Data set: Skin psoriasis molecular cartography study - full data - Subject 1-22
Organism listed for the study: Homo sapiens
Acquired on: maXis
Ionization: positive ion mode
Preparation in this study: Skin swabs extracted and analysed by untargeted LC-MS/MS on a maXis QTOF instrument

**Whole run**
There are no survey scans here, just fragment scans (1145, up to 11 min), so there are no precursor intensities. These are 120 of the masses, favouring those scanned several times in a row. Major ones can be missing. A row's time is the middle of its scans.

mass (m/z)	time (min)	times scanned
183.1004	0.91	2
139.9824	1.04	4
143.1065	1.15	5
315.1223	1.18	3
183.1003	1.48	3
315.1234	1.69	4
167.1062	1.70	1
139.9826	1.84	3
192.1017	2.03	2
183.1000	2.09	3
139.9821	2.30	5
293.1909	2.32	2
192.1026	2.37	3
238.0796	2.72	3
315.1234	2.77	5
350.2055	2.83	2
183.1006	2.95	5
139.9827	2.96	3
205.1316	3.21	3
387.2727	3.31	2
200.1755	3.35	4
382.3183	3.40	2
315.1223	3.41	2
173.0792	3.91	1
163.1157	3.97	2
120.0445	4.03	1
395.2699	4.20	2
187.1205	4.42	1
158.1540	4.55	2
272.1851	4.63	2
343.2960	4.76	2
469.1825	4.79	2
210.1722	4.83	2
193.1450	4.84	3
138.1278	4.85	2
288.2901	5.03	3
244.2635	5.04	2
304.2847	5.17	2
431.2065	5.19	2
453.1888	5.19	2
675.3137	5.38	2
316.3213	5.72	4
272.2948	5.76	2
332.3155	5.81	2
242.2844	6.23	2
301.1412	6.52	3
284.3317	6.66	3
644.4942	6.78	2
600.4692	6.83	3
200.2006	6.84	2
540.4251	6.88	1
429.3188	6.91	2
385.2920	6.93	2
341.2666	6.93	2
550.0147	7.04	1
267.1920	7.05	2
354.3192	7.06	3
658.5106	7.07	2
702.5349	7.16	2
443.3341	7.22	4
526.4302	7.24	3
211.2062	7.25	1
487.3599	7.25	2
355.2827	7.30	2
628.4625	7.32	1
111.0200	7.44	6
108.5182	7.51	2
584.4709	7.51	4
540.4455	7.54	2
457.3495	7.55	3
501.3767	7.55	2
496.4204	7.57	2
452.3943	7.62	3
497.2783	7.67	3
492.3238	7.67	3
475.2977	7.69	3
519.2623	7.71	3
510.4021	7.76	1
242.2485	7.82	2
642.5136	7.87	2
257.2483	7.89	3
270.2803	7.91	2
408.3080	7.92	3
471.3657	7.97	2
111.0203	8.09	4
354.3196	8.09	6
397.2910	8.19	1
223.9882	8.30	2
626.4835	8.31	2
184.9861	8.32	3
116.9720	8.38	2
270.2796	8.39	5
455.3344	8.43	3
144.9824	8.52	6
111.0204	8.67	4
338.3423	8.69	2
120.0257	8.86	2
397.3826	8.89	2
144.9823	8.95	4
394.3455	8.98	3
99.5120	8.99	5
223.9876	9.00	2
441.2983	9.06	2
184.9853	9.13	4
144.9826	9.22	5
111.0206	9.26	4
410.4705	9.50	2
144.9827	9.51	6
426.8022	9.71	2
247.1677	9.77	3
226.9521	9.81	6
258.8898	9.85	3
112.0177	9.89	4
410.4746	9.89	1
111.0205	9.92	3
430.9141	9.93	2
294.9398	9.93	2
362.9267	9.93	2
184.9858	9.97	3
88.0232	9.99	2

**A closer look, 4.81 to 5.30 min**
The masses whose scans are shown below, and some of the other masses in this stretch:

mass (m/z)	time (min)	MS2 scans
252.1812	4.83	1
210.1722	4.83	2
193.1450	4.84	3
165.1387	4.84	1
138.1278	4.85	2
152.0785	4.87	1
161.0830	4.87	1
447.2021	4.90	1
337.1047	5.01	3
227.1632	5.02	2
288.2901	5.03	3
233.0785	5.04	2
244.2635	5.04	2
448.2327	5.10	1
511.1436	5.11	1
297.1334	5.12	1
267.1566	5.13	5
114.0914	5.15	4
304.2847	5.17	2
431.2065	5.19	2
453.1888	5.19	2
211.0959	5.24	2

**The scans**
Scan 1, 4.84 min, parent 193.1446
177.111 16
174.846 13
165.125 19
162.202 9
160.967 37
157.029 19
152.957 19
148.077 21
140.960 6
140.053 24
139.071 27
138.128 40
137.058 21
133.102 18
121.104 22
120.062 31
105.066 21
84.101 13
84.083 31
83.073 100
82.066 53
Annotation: Small ions: 138.128 C9H16N+, 82.066 C5H8N+.

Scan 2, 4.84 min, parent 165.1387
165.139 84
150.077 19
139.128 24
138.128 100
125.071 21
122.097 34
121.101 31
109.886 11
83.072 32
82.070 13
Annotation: C10H17N2+; most likely C10H16N2 as [M+H]+. No structure assigned.
Assigned peaks: 121.101: C9H13+; 122.097: C8H12N+; 138.128: C9H16N+; 165.139: C10H17N2+ (precursor)

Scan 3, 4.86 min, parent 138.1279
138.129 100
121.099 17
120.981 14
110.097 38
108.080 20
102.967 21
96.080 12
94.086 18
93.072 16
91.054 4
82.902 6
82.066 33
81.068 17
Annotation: Ion formula C9H16N+; adduct and structure open.

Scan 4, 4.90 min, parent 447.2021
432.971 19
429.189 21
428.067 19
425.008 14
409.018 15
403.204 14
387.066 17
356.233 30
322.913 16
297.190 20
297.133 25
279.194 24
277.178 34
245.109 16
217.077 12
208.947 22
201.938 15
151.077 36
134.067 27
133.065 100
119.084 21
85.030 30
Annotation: Tentative composition C24H31O8+. This scan alone may not settle the call. Some main peaks are unassigned, so the spectrum may be mixed.

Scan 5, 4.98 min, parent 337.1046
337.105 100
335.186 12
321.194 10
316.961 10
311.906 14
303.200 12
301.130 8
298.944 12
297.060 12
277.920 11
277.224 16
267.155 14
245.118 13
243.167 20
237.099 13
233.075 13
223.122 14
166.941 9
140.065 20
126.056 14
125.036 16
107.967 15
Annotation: Ion formula C18H18NaO5+; adduct and structure open. Another ion of the same compound would help confirm this.

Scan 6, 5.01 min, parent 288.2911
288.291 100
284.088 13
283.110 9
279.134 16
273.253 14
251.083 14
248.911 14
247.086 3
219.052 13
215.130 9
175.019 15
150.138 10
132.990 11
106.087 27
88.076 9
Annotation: Tentative composition C17H38NO2+. This scan alone may not settle the call.

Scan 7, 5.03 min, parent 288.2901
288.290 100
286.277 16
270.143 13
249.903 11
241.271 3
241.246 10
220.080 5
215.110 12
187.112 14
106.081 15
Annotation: Tentative composition C17H38NO2+.

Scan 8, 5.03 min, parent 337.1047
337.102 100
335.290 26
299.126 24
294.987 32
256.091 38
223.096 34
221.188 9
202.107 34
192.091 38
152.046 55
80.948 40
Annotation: Tentative composition C18H18NaO5+. Another ion of the same compound would help confirm this.

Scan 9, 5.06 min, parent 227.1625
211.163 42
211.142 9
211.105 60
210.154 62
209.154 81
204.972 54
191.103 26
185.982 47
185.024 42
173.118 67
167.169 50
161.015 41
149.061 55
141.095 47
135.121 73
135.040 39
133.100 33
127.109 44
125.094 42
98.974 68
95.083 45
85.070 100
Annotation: Tentative composition C13H23O3+. This scan alone may not settle the call. Some main peaks are unassigned, so the spectrum may be mixed.

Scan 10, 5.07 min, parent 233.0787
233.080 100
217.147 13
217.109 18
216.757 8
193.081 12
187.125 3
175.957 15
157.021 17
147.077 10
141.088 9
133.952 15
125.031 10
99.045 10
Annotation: Tentative composition C11H14NaO4+. This scan alone may not settle the call.

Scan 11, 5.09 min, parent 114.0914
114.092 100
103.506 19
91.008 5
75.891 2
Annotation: Tentative composition C6H12NO+. This scan alone may not settle the call.

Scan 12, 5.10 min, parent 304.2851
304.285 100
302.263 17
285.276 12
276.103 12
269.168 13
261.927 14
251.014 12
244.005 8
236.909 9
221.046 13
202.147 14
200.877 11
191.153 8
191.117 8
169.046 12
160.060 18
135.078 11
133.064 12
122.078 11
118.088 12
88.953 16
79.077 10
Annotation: Tentative composition C17H38NO3+. This scan alone may not settle the call. Some main peaks are unassigned, so the spectrum may be mixed.

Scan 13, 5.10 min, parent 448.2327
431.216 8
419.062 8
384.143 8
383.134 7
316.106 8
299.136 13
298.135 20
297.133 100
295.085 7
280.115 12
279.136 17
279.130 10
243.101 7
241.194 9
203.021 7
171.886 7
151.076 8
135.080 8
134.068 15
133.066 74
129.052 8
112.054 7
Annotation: Tentative composition C24H34NO7+. Another ion of the same compound would help confirm this.
Assigned peaks: 133.066: C9H9O+; 135.080: C9H11O+; 151.076: C9H11O2+; 241.194: C18H25+; 243.101: C15H15O3+; 297.133: C15H21O6+

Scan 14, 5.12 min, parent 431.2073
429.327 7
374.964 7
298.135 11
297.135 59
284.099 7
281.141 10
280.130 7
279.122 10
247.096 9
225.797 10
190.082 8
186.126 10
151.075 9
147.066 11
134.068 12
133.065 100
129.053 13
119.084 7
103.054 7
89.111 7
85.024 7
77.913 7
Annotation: Tentative composition C24H31O7+. This scan alone may not settle the call.
Assigned peaks: 103.054: C8H7+; 133.065: C9H9O+; 151.075: C9H11O2+; 247.096: C14H15O4+; 279.122: C15H19O5+; 297.135: C15H21O6+

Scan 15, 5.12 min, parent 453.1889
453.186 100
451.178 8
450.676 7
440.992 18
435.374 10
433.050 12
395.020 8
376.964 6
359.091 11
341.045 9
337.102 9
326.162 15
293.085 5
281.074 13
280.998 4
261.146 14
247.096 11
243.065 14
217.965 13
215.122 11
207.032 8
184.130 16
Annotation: Tentative composition C24H30NaO7+. Another ion of the same compound would help confirm this.

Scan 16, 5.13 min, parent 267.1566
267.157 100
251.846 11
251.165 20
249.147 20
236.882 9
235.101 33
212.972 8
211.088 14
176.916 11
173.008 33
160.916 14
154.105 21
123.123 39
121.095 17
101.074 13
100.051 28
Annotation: Tentative composition C15H23O4+. This scan alone may not settle the call. Some main peaks are unassigned, so the spectrum may be mixed.

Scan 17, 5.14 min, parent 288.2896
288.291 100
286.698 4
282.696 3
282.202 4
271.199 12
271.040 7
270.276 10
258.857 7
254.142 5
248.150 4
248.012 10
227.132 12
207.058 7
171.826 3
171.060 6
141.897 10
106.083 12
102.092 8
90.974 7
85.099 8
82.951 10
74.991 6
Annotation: Tentative composition C17H38NO2+.

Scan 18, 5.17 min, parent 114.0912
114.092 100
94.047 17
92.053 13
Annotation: Ion formula C6H12NO+; adduct and structure open. This scan alone may not settle the call.

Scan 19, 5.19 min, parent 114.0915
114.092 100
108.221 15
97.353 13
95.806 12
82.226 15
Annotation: Ion formula C6H12NO+; adduct and structure open. This scan alone may not settle the call.

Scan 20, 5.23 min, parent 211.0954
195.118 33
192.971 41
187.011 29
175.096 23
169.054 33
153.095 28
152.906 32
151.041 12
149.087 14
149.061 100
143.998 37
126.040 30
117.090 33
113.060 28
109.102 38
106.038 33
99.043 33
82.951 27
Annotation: Tentative composition C11H15O4+. This scan alone may not settle the call.

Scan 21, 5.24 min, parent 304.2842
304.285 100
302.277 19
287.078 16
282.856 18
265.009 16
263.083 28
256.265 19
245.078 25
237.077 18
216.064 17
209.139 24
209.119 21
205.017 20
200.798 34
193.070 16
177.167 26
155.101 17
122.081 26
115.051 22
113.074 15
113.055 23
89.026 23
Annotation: Tentative composition C17H38NO3+. This scan alone may not settle the call. Some main peaks are unassigned, so the spectrum may be mixed.

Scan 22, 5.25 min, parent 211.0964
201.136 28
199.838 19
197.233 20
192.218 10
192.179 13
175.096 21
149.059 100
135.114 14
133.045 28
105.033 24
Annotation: Tentatively 2-(2-Hydroxyethoxy)ethyl benzoate, O=C(OCCOCCO)c1ccccc1 (C11H14O4, [M+H]+).

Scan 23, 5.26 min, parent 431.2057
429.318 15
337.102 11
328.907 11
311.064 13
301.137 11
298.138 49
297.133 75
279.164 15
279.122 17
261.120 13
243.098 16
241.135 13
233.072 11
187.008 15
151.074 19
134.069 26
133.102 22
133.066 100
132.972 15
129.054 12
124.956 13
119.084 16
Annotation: Tentative composition C24H31O7+.

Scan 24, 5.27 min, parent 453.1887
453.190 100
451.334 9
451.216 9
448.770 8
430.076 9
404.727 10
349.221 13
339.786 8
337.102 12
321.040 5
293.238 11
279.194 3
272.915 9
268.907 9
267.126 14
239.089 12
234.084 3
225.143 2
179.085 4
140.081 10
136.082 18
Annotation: Tentative composition C24H30NaO7+. Another ion of the same compound would help confirm this.

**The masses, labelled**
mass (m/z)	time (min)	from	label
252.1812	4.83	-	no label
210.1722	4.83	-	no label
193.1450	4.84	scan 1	no label
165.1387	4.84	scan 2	probably C10H16N2 [M+H]+
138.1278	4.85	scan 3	probably C9H16N+
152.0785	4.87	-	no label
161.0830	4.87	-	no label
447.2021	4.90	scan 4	tentatively C24H31O8+ (the spectrum may be mixed)
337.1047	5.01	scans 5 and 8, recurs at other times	probably C18H18NaO5+ (perhaps background, or a peak's tail)
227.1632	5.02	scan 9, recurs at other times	tentatively C13H23O3+ (the spectrum may be mixed) (perhaps background, or a peak's tail)
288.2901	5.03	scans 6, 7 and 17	tentatively C17H38NO2+
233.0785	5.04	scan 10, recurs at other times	tentatively C11H14NaO4+ (perhaps background, or a peak's tail)
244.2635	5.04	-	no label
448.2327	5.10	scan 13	tentatively C24H34NO7+
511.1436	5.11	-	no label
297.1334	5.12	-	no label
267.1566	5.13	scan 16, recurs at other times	tentatively C15H23O4+ (the spectrum may be mixed) (perhaps background, or a peak's tail)
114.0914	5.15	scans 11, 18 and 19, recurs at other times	tentatively C6H12NO+ (perhaps background, or a peak's tail)
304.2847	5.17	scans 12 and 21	tentatively C17H38NO3+ (the spectrum may be mixed)
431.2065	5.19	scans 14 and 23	tentatively C24H31O7+
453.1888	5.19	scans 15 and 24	tentatively C24H30NaO7+
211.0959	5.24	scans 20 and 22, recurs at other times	tentatively 2-(2-Hydroxyethoxy)ethyl benzoate, C11H14O4 [M+H]+, usually a lab contaminant (perhaps background, or a peak's tail)